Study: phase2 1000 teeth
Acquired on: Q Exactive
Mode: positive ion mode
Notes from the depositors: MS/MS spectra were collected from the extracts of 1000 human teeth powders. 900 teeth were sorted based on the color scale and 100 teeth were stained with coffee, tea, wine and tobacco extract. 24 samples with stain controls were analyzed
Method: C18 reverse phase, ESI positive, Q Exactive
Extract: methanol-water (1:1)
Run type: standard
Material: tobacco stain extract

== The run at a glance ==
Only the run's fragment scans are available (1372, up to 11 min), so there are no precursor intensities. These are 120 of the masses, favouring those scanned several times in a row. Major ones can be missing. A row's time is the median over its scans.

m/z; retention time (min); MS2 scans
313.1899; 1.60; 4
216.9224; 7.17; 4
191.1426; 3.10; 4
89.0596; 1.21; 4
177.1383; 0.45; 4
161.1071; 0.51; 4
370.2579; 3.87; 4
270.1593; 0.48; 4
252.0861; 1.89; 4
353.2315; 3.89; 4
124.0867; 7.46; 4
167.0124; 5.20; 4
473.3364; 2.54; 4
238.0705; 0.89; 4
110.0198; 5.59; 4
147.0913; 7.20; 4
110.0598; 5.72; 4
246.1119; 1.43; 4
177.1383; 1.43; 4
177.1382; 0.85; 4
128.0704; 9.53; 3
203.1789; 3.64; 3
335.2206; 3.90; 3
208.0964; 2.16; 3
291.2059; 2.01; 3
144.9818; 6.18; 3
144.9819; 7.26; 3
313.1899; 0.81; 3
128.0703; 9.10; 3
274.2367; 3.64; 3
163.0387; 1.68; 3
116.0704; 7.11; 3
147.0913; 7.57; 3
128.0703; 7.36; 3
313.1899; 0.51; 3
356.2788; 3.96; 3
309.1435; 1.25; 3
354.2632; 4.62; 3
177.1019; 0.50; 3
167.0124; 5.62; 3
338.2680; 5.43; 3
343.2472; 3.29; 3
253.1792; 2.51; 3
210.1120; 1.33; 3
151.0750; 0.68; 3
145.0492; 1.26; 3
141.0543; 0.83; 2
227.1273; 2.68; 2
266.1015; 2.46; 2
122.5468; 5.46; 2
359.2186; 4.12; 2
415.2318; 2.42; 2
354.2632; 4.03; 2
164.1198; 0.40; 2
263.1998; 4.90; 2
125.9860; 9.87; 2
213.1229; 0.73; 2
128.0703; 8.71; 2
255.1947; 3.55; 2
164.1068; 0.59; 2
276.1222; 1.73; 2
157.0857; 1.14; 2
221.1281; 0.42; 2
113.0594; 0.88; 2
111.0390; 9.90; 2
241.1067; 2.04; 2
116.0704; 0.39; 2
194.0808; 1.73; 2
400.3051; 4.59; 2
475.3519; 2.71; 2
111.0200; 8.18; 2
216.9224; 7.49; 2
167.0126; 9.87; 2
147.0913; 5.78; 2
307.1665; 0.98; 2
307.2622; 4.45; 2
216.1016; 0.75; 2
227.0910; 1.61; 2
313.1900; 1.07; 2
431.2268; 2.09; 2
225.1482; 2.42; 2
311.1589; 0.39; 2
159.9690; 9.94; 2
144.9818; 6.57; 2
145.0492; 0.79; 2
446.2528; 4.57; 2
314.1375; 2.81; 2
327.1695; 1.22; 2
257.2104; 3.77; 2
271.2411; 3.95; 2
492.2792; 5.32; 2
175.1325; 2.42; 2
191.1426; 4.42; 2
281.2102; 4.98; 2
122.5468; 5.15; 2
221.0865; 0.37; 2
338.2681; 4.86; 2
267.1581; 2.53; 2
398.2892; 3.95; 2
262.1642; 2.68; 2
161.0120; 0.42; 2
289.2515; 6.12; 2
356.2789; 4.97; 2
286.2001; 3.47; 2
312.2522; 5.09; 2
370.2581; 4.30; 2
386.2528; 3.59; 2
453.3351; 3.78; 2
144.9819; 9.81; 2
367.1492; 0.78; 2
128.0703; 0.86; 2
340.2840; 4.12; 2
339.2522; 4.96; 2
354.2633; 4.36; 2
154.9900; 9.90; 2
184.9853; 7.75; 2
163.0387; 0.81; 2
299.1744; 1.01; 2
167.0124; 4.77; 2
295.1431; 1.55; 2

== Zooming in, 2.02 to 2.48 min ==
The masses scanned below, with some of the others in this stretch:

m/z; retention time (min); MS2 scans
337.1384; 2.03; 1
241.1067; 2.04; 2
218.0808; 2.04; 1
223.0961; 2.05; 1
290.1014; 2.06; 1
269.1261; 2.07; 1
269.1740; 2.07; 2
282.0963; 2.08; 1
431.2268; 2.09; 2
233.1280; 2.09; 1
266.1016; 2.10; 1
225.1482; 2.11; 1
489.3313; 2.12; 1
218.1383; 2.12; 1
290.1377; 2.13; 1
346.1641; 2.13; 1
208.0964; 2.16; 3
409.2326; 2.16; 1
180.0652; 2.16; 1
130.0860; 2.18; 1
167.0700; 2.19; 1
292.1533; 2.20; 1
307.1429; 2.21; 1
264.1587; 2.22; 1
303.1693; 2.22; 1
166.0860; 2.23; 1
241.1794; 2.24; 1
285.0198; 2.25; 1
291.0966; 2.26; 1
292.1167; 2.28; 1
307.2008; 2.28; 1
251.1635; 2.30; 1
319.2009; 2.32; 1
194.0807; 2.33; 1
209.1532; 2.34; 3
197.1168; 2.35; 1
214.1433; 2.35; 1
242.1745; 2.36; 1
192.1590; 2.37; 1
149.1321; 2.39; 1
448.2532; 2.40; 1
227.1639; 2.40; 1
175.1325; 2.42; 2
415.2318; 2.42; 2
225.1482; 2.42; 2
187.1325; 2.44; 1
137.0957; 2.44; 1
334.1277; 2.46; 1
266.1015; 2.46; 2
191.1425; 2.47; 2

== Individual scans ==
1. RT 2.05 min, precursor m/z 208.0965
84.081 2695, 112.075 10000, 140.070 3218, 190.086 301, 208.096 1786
Likely 1-[2-(furan-2-yl)-2-oxoethyl]piperidin-2-one, O=C(CN1CCCCC1=O)c1ccco1 (C11H13NO3, [M+H]+).
Fragment ions: 84.081 C5H10N+ tetrahydropyridinium (piperidine type); 112.075 C6H10NO+ (loss of C5H4O2); 140.070 C7H10NO2+ (loss of C4H4O); 208.096 C11H14NO3+ precursor
Candidates for C11H13NO3 [M+H]+, with the chance of each: 1-[2-(furan-2-yl)-2-oxoethyl]piperidin-2-one, O=C(CN1CCCCC1=O)c1ccco1, p=0.78; none of these, p=0.22

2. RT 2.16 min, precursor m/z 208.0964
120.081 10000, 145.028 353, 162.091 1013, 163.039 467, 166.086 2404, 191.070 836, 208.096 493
Composition C11H14NO3+; not identified further. Likely class: Carboxylic acids and derivatives.
Fragment ions: 120.081 C8H10N+ (loss of C3H4O3); 162.091 C10H12NO+ (loss of CH2O2); 163.039 C9H7O3+ (loss of C2H7N); 166.086 C9H12NO2+ (loss of C2H2O); 191.070 C11H11O3+ (loss of NH3); 208.096 C11H14NO3+ precursor

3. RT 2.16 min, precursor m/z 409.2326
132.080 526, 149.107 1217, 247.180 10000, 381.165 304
Tentative formulas, best first: C21H33N2O6+, score 0.79. Top candidate: [M+H]+ of C21H32N2O6. Assuming C21H33N2O6+: fragment formulas: 247.180 C15H23N2O+, 149.107 C9H13N2+, 132.080 C9H10N+. Precursor loses C6H10O5 to 247.180.

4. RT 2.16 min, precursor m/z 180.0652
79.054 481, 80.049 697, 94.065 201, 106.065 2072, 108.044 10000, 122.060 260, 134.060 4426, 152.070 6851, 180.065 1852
Composition C9H10NO3+; not identified further.
Fragment ions: 79.054 C6H7+; 80.049 C5H6N+; 106.065 C7H8N+ (loss of C2H2O3); 108.044 C6H6NO+ (loss of C3H4O2); 134.060 C8H8NO+ (loss of CH2O2); 152.070 C8H10NO2+ (loss of CO); 180.065 C9H10NO3+ precursor
Candidates, with the chance of each: 2-[2-formyl-5-(hydroxymethyl)pyrrol-1-yl]propanoic acid, CC(C(=O)O)n1c(C=O)ccc1CO as [M+H-H2O]+ (in silico), p=0.17; CC1C(=O)OCc2ccc(C=O)n21 as [M+H]+, p=0.04; none of these, p=0.79

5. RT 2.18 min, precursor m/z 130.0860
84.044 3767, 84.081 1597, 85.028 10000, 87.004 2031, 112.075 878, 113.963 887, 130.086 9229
Composition C6H12NO2+; not identified further.
Fragment ions: 84.044 C4H6NO+ (loss of C2H6O); 84.081 C5H10N+ (loss of CH2O2); 85.028 C4H5O2+ (loss of C2H7N); 112.075 C6H10NO+ (loss of H2O); 130.086 C6H12NO2+ precursor

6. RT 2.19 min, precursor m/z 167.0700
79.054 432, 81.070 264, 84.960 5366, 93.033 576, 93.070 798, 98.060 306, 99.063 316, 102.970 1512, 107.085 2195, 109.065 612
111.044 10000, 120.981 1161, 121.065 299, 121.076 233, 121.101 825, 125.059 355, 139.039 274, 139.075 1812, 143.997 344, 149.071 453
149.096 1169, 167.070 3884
Tentatively 3-Ethoxy-4-hydroxybenzaldehyde, CCOc1cc(C=O)ccc1O or a related isomer (C9H10O3, [M+H]+). Likely class: Organooxygen compounds.
Fragment ions: 79.054 C6H7+ (loss of C3H4O3); 93.033 C6H5O+ (loss of C3H6O2); 93.070 C7H9+ (loss of C2H2O3); 109.065 C7H9O+ (loss of C2H2O2); 111.044 C6H7O2+ (loss of C3H4O); 139.075 C8H11O2+ (loss of CO); 167.070 C9H11O3+ precursor
Candidates for C9H10O3 [M+H]+, with the chance of each: 3-Ethoxy-4-hydroxybenzaldehyde, CCOc1cc(C=O)ccc1O, p=0.42; 3-phenyllactic acid, O=C(O)C(O)Cc1ccccc1, p=0.09; none of these, p=0.49

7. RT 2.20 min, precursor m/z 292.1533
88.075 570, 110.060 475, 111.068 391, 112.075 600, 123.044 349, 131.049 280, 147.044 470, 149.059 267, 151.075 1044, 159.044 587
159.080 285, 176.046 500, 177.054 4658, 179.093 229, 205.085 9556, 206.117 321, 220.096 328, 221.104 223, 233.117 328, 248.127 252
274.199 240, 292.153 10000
Composition C16H22NO4+; not identified further.
Fragment ions: 88.075 C4H10NO+; 110.060 C6H8NO+; 112.075 C6H10NO+; 147.044 C9H7O2+; 151.075 C9H11O2+; 159.044 C10H7O2+; 177.054 C10H9O3+; 205.085 C12H13O3+ (loss of C4H9NO); 292.153 C16H22NO4+ precursor

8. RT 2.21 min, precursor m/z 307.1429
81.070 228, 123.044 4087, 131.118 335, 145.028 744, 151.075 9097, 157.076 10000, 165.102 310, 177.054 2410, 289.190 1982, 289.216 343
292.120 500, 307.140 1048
Tentative formulas, best first: C19H19N2O2+, score 0.35. Small ions: 157.076 C10H9N2+, 151.075 C9H11O2+, 123.044 C7H7O2+.

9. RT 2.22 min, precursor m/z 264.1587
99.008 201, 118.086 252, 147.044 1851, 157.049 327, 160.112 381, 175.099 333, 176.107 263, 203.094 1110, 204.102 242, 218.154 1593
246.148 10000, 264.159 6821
C15H22NO3+; most likely C15H21NO3 as [M+H]+. No structure assigned.
Fragment ions: 147.044 C9H7O2+; 203.094 C12H13NO2+•; 218.154 C14H20NO+ (loss of CH2O2); 246.148 C15H20NO2+ (loss of H2O); 264.159 C15H22NO3+ precursor

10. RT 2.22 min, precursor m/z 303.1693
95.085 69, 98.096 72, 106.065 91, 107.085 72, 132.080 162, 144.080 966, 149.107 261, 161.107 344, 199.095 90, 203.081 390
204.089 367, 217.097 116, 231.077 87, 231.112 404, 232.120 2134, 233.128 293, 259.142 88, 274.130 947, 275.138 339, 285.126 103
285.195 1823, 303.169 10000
Ion formula probably C17H23N2O3+. This scan alone may not settle the call.
Fragment ions: 106.065 C7H8N+; 132.080 C9H10N+; 144.080 C10H10N+; 149.107 C9H13N2+; 161.107 C10H13N2+; 203.081 C11H11N2O2+; 204.089 C11H12N2O2+•; 217.097 C12H13N2O2+ (loss of C5H10O); 231.112 C13H15N2O2+ (loss of C4H8O); 232.120 C13H16N2O2+•; 233.128 C13H17N2O2+ (loss of C4H6O); 274.130 C15H18N2O3+•; 275.138 C15H19N2O3+ (loss of C2H4); 303.169 C17H23N2O3+ precursor

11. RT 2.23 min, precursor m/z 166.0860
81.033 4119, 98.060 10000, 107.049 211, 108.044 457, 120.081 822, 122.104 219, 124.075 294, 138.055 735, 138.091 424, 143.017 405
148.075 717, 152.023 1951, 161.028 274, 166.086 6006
C9H12NO2+; most likely C9H11NO2 as [M+H]+. No structure assigned.
Fragment ions: 81.033 C5H5O+ (loss of C4H7NO); 98.060 C5H8NO+ (loss of C4H4O); 108.044 C6H6NO+ (loss of C3H6O); 120.081 C8H10N+ (loss of CH2O2); 138.055 C7H8NO2+ (loss of C2H4); 138.091 C8H12NO+ (loss of CO); 148.075 C9H10NO+ (loss of H2O); 166.086 C9H12NO2+ precursor
Candidates for C9H11NO2 [M+H]+, with the chance of each: 1-(furan-2-ylmethyl)pyrrolidin-2-one, O=C1CCCN1Cc1ccco1, p=0.07; N-(furan-2-ylmethyl)cyclopropanecarboxamide, O=C(NCc1ccco1)C1CC1, p=0.06; N-(furan-2-ylmethyl)but-2-enamide, CC=CC(=O)NCc1ccco1, p=0.06; none of these, p=0.81

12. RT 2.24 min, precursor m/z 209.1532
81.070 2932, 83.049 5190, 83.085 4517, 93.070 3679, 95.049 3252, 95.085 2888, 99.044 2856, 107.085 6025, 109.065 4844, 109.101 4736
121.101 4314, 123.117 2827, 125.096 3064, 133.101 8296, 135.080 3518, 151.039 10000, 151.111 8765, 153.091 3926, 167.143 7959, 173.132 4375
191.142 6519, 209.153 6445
C13H21O2+; most likely C13H20O2 as [M+H]+. No structure assigned.
Fragment ions: 81.070 C6H9+; 83.049 C5H7O+; 83.085 C6H11+; 93.070 C7H9+; 95.049 C6H7O+; 95.085 C7H11+; 99.044 C5H7O2+; 107.085 C8H11+; 109.065 C7H9O+; 109.101 C8H13+; 121.101 C9H13+ (loss of C4H8O2); 123.117 C9H15+ (loss of C4H6O2); 125.096 C8H13O+ (loss of C5H8O); 133.101 C10H13+ (loss of C3H8O2); 135.080 C9H11O+ (loss of C4H10O); 151.111 C10H15O+ (loss of C3H6O); 153.091 C9H13O2+ (loss of C4H8); 167.143 C11H19O+ (loss of C2H2O); 173.132 C13H17+ (loss of 2 H2O); 191.142 C13H19O+ (loss of H2O); 209.153 C13H21O2+ precursor

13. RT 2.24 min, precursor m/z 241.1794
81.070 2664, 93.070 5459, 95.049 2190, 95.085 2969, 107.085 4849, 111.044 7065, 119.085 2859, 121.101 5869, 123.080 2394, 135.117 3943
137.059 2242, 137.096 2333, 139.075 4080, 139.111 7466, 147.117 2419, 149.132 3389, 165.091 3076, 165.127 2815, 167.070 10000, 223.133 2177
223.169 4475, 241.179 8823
C14H25O3+; most likely C14H24O3 as [M+H]+. No structure assigned.
Fragment ions: 81.070 C6H9+; 93.070 C7H9+; 95.049 C6H7O+; 95.085 C7H11+; 107.085 C8H11+; 111.044 C6H7O2+; 119.085 C9H11+; 121.101 C9H13+; 123.080 C8H11O+; 135.117 C10H15+; 137.096 C9H13O+; 139.075 C8H11O2+; 139.111 C9H15O+; 147.117 C11H15+; 149.132 C11H17+ (loss of C3H8O3); 165.127 C11H17O+ (loss of C3H8O2); 223.169 C14H23O2+ (loss of H2O); 241.179 C14H25O3+ precursor

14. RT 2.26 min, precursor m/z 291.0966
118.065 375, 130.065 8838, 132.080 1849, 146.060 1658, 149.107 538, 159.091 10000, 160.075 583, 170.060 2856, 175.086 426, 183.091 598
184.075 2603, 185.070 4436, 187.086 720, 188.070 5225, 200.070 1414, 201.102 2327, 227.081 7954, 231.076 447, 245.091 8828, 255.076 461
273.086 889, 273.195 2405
Tentatively Malonyltryptophan, O=C(O)CC(=O)NC(Cc1c[nH]c2ccccc12)C(=O)O (C14H14N2O5, [M+H]+). Likely class: Carboxylic acids and derivatives.
Fragment ions: 130.065 C9H8N+; 132.080 C9H10N+; 146.060 C9H8NO+; 159.091 C10H11N2+; 160.075 C10H10NO+; 170.060 C11H8NO+; 175.086 C10H11N2O+; 183.091 C12H11N2+; 184.075 C12H10NO+; 185.070 C11H9N2O+; 187.086 C11H11N2O+; 188.070 C11H10NO2+; 200.070 C12H10NO2+ (loss of C2H5NO3); 201.102 C12H13N2O+ (loss of C2H2O4); 227.081 C13H11N2O2+ (loss of CH2O2 + H2O); 231.076 C12H11N2O3+ (loss of C2H4O2); 245.091 C13H13N2O3+ (loss of CH2O2); 255.076 C14H11N2O3+ (loss of 2 H2O); 273.086 C14H13N2O4+ (loss of H2O)
Candidates for C14H14N2O5 [M+H]+, with the chance of each: Malonyltryptophan, O=C(O)CC(=O)NC(Cc1c[nH]c2ccccc12)C(=O)O, p=0.68; none of these, p=0.32

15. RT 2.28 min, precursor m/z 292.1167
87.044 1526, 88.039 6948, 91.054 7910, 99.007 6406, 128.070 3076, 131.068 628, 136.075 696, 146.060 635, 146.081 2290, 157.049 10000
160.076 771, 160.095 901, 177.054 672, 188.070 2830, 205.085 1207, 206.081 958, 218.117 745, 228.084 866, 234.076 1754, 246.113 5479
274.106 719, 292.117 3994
Ion C15H18NO5+; neutral C15H17NO5, RDBE 8; structure open.
Fragment ions: 87.044 C4H7O2+; 88.039 C3H6NO2+; 91.054 C7H7+; 99.007 C4H3O3+; 128.070 C6H10NO2+; 136.075 C8H10NO+; 146.060 C9H8NO+; 146.081 C6H12NO3+; 157.049 C7H9O4+; 160.076 C10H10NO+; 177.054 C10H9O3+; 188.070 C11H10NO2+; 205.085 C12H13O3+ (loss of C3H5NO2); 206.081 C11H12NO3+ (loss of C4H6O2); 218.117 C13H16NO2+ (loss of C2H2O3); 234.076 C12H12NO4+ (loss of C3H6O); 246.113 C14H16NO3+ (loss of CH2O2); 274.106 C15H16NO4+ (loss of H2O); 292.117 C15H18NO5+ precursor

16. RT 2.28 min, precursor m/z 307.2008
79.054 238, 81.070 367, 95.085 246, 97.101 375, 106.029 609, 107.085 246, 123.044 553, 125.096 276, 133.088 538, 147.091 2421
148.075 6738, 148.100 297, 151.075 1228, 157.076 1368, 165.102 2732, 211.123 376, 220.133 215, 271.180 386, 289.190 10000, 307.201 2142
C17H27N2O3+; most likely C17H26N2O3 as [M+H]+. No structure assigned. Likely class: Organooxygen compounds.
Fragment ions: 106.029 C6H4NO+; 123.044 C7H7O2+; 147.091 C9H11N2+; 148.075 C9H10NO+; 151.075 C9H11O2+; 157.076 C10H9N2+; 165.102 C9H13N2O+; 289.190 C17H25N2O2+ (loss of H2O); 307.201 C17H27N2O3+ precursor

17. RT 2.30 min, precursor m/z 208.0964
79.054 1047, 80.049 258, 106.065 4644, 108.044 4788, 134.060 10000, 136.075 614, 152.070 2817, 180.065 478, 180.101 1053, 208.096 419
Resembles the [M+H-H2O]+ spectrum of 3-[5-acetyl-4-(carboxymethyl)-1H-pyrrol-3-yl]propanoic acid (CC(=O)c1[nH]cc(CCC(=O)O)c1CC(=O)O, m/z 222.0761); the precursor differs by +H2 -O. Ion formula C11H14NO3+. Treat the relationship as a lead only.
Fragment ions: 79.054 C6H7+; 80.049 C5H6N+; 106.065 C7H8N+; 134.060 C8H8NO+ (loss of C3H6O2); 136.075 C8H10NO+ (loss of C3H4O2); 152.070 C8H10NO2+ (loss of C3H4O); 180.065 C9H10NO3+ (loss of C2H4); 180.101 C10H14NO2+ (loss of CO); 208.096 C11H14NO3+ precursor

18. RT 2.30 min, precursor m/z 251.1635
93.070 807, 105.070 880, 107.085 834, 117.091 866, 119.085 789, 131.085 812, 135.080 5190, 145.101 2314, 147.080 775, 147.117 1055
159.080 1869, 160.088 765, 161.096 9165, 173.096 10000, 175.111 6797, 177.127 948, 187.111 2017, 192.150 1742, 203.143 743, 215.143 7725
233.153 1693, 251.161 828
Composition C15H23O3+; not identified further.
Fragment ions: 93.070 C7H9+; 105.070 C8H9+; 107.085 C8H11+; 117.091 C6H13O2+; 119.085 C9H11+; 131.085 C10H11+; 135.080 C9H11O+; 145.101 C11H13+; 147.080 C10H11O+; 147.117 C11H15+; 161.096 C11H13O+ (loss of C4H10O2); 173.096 C12H13O+; 175.111 C12H15O+ (loss of C3H8O2); 177.127 C12H17O+ (loss of C3H6O2); 187.111 C13H15O+; 192.150 C13H20O+•; 203.143 C14H19O+ (loss of CH4O2); 215.143 C15H19O+ (loss of 2 H2O); 233.153 C15H21O2+ (loss of H2O); 251.161 C15H23O3+ precursor

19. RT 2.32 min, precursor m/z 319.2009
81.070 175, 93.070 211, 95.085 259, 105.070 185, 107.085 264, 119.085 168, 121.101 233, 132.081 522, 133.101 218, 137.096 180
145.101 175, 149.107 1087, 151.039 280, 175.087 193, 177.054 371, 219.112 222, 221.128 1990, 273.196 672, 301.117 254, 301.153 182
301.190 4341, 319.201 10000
C18H27N2O3+; most likely C18H26N2O3 as [M+H]+. No structure assigned.
Fragment ions: 81.070 C6H9+; 93.070 C7H9+; 95.085 C7H11+; 105.070 C8H9+; 107.085 C8H11+; 121.101 C9H13+; 132.081 C9H10N+; 133.101 C10H13+; 137.096 C9H13O+; 145.101 C11H13+; 149.107 C9H13N2+; 151.039 C8H7O3+; 175.087 C10H11N2O+; 177.054 C10H9O3+; 219.112 C12H15N2O2+; 221.128 C12H17N2O2+ (loss of C6H10O); 273.196 C17H25N2O+ (loss of CH2O2); 301.190 C18H25N2O2+ (loss of H2O); 319.201 C18H27N2O3+ precursor
Candidates for C18H26N2O3 [M+H]+, with the chance of each: O=C(O)CCCCCCCC(=O)N1CCCC1c1cccnc1 (in silico), p=0.19; CCCCCC(O)CC(=O)NCCc1c[nH]c2ccc(O)cc12 (in silico), p=0.03; none of these, p=0.78

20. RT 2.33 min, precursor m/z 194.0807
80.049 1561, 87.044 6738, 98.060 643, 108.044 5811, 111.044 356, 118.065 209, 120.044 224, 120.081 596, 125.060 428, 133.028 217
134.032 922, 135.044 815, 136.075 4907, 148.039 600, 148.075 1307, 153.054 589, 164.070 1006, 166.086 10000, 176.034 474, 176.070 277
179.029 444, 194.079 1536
Composition C10H12NO3+; not identified further.
Fragment ions: 80.049 C5H6N+; 87.044 C4H7O2+; 98.060 C5H8NO+ (loss of C5H4O2); 108.044 C6H6NO+ (loss of C4H6O2); 120.081 C8H10N+ (loss of C2H2O3); 125.060 C7H9O2+ (loss of C3H3NO); 135.044 C8H7O2+ (loss of C2H5NO); 136.075 C8H10NO+ (loss of C2H2O2); 148.039 C8H6NO2+ (loss of C2H6O); 148.075 C9H10NO+ (loss of CH2O2); 153.054 C8H9O3+ (loss of C2H3N); 164.070 C9H10NO2+ (loss of CH2O); 166.086 C9H12NO2+ (loss of CO); 194.079 C10H12NO3+ precursor
Candidates, with the chance of each: 4-[2-formyl-5-(hydroxymethyl)pyrrol-1-yl]butanoic acid, O=Cc1ccc(CO)n1CCCC(=O)O as [M+H-H2O]+, p=0.19; CCC1C(=O)OCc2ccc(C=O)n21 as [M+H]+, p=0.04; none of these, p=0.77

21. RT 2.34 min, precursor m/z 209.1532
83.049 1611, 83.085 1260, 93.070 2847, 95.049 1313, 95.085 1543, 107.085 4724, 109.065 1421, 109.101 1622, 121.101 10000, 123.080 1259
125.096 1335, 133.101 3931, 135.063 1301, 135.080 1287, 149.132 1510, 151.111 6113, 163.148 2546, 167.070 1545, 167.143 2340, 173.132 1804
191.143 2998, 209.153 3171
Composition C13H21O2+; not identified further.
Fragment ions: 83.049 C5H7O+; 83.085 C6H11+; 93.070 C7H9+; 95.049 C6H7O+; 95.085 C7H11+; 107.085 C8H11+; 109.065 C7H9O+; 109.101 C8H13+; 121.101 C9H13+ (loss of C4H8O2); 123.080 C8H11O+ (loss of C5H10O); 125.096 C8H13O+ (loss of C5H8O); 133.101 C10H13+ (loss of C3H8O2); 135.080 C9H11O+ (loss of C4H10O); 149.132 C11H17+ (loss of C2H4O2); 151.111 C10H15O+ (loss of C3H6O); 163.148 C12H19+ (loss of CH2O2); 167.143 C11H19O+ (loss of C2H2O); 173.132 C13H17+ (loss of 2 H2O); 191.143 C13H19O+ (loss of H2O); 209.153 C13H21O2+ precursor

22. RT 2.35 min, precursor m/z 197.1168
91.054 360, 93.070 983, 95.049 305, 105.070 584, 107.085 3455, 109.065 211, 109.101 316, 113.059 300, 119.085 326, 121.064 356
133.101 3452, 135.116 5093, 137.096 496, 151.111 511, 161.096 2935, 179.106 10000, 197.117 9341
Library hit: Loliolide; C11H16O3; [M+H]+; CC1(C)CC(O)CC2(C)OC(=O)C=C12. No standard was run, so an isomer is possible. (Organoheterocyclic compounds / Benzofurans).
Fragment ions: 91.054 C7H7+; 93.070 C7H9+; 95.049 C6H7O+; 105.070 C8H9+ (loss of C3H8O3); 107.085 C8H11+ (loss of C3H6O3); 109.065 C7H9O+ (loss of C4H8O2); 109.101 C8H13+ (loss of C3H4O3); 113.059 C6H9O2+ (loss of C5H8O); 119.085 C9H11+ (loss of C2H6O3); 121.064 C8H9O+ (loss of C3H8O2); 133.101 C10H13+ (loss of CH2O2 + H2O); 135.116 C10H15+ (loss of CH2O3); 137.096 C9H13O+ (loss of C2H4O2); 151.111 C10H15O+ (loss of CH2O2); 161.096 C11H13O+ (loss of 2 H2O); 179.106 C11H15O2+ (loss of H2O); 197.117 C11H17O3+ precursor

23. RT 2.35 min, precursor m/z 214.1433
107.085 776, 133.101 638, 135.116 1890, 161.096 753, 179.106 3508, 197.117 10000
Elutes with scan 22, and together they fit one molecule, C11H16O3, as [M+H]+ there and [M+NH4]+ here. Likely Loliolide, CC1(C)CC(O)CC2(C)OC(=O)C=C12 (C11H16O3, [M+NH4]+).
Fragment ions: 107.085 C8H11+; 133.101 C10H13+; 135.116 C10H15+ (loss of CH5NO3); 161.096 C11H13O+ (loss of 2 H2O + NH3); 179.106 C11H15O2+ (loss of H2O + NH3); 197.117 C11H17O3+ (loss of NH3)
Candidates for C11H16O3 [M+NH4]+, with the chance of each: Loliolide, CC1(C)CC(O)CC2(C)OC(=O)C=C12, p=0.77; 8-hydroxy-5,5-dimethyl-4-oxatricyclo[5.2.1.02,6]decan-3-one, CC1(C)OC(=O)C2C3CC(O)C(C3)C21, p=0.07; none of these, p=0.16

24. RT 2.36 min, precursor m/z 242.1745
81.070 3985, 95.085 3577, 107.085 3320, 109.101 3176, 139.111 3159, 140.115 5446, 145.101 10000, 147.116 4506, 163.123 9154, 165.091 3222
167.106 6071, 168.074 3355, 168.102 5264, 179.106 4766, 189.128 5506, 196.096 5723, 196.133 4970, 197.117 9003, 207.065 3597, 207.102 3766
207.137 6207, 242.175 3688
Ion formula probably C13H24NO3+.
Fragment ions: 81.070 C6H9+; 95.085 C7H11+; 107.085 C8H11+; 109.101 C8H13+; 139.111 C9H15O+; 145.101 C11H13+; 147.116 C11H15+; 165.091 C10H13O2+; 167.106 C10H15O2+ (loss of C3H9NO); 168.102 C9H14NO2+ (loss of C4H10O); 179.106 C11H15O2+; 189.128 C13H17O+ (loss of 2 H2O + NH3); 196.133 C11H18NO2+ (loss of C2H6O); 197.117 C11H17O3+ (loss of C2H7N); 207.137 C13H19O2+ (loss of H2O + NH3); 242.175 C13H24NO3+ precursor

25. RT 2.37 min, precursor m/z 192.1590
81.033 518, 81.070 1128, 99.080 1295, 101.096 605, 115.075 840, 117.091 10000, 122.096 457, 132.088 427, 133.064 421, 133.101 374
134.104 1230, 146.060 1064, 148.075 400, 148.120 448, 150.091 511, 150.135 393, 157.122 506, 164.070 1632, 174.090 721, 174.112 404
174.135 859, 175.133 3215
Composition C9H22NO3+; not identified further.
Fragment ions: 81.033 C5H5O+; 81.070 C6H9+; 99.080 C6H11O+; 101.096 C6H13O+ (loss of C3H9NO2); 115.075 C6H11O2+; 117.091 C6H13O2+ (loss of C3H9NO); 122.096 C8H12N+; 157.122 C9H17O2+ (loss of H2O + NH3); 175.133 C9H19O3+ (loss of NH3)

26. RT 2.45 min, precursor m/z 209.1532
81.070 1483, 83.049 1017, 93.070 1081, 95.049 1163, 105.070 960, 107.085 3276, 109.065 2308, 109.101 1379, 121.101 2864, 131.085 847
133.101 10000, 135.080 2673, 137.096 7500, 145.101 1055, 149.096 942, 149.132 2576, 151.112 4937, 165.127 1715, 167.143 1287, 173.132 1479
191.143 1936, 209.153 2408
Composition C13H21O2+; not identified further.
Fragment ions: 81.070 C6H9+; 83.049 C5H7O+; 93.070 C7H9+; 95.049 C6H7O+; 105.070 C8H9+; 107.085 C8H11+; 109.065 C7H9O+; 109.101 C8H13+; 121.101 C9H13+ (loss of C4H8O2); 131.085 C10H11+; 133.101 C10H13+ (loss of C3H8O2); 135.080 C9H11O+ (loss of C4H10O); 137.096 C9H13O+ (loss of C4H8O); 145.101 C11H13+; 149.096 C10H13O+ (loss of C3H8O); 149.132 C11H17+ (loss of C2H4O2); 151.112 C10H15O+ (loss of C3H6O); 165.127 C11H17O+ (loss of C2H4O); 167.143 C11H19O+ (loss of C2H2O); 173.132 C13H17+ (loss of 2 H2O); 191.143 C13H19O+ (loss of H2O); 209.153 C13H21O2+ precursor

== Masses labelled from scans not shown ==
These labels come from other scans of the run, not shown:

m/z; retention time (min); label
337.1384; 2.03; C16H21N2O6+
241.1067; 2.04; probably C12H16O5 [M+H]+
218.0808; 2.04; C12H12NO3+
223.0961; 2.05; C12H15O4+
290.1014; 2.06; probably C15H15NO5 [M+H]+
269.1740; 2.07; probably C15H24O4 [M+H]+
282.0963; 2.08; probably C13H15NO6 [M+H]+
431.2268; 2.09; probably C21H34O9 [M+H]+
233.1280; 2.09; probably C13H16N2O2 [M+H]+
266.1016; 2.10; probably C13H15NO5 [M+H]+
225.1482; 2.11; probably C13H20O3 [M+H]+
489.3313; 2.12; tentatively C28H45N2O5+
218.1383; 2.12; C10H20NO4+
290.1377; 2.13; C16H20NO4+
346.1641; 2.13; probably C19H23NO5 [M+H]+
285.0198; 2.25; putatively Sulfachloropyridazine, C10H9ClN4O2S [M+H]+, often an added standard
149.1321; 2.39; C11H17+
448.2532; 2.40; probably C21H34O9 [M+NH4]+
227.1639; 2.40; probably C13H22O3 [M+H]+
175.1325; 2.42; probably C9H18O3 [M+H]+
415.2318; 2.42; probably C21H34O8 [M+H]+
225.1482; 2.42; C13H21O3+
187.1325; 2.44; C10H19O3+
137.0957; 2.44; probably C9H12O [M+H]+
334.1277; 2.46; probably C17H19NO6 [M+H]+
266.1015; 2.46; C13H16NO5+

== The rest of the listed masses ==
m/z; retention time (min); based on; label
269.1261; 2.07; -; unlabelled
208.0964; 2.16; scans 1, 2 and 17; likely 1-[2-(furan-2-yl)-2-oxoethyl]piperidin-2-one, C11H13NO3 [M+H]+
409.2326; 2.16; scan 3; unlabelled
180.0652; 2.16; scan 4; C9H10NO3+
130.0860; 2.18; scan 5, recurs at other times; C6H12NO2+ (perhaps background, or a peak's tail)
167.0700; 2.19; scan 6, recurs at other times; tentatively 3-Ethoxy-4-hydroxybenzaldehyde or an isomer, C9H10O3 [M+H]+ (perhaps background, or a peak's tail)
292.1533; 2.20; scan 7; C16H22NO4+
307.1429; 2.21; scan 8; unlabelled
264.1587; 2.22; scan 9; probably C15H21NO3 [M+H]+
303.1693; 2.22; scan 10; tentatively C17H23N2O3+
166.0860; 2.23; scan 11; probably C9H11NO2 [M+H]+
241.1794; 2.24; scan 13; probably C14H24O3 [M+H]+
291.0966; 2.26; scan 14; tentatively Malonyltryptophan, C14H14N2O5 [M+H]+
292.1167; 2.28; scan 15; C15H18NO5+
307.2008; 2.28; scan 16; probably C17H26N2O3 [M+H]+
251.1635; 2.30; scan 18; C15H23O3+
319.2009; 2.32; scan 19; probably C18H26N2O3 [M+H]+
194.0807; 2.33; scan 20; C10H12NO3+
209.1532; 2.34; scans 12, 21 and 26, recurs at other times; probably C13H20O2 [M+H]+ (perhaps background, or a peak's tail)
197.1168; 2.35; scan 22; putatively Loliolide, C11H16O3 [M+H]+
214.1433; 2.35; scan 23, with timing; probably [M+NH4]+ of the molecule that gives 197.1168 (putatively Loliolide)
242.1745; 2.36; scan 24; tentatively C13H24NO3+
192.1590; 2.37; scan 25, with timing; probably [M+NH4]+ of the molecule that gives 175.1325 (C9H18O3)
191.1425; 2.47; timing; probably [M+H-2H2O]+ of the molecule that gives 227.1639 (C13H22O3)

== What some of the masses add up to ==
- At 2.35 min, 2 masses probably come from one molecule, putatively Loliolide (C11H16O3): 197.1168 [M+H]+ and 214.1433 [M+NH4]+.
- At 2.40 min, 2 masses probably come from one molecule, C13H22O3: 227.1639 [M+H]+ and 191.1425 [M+H-2H2O]+.
- At 2.42 min, 2 masses probably come from one molecule, C9H18O3: 175.1325 [M+H]+ and 192.1590 [M+NH4]+.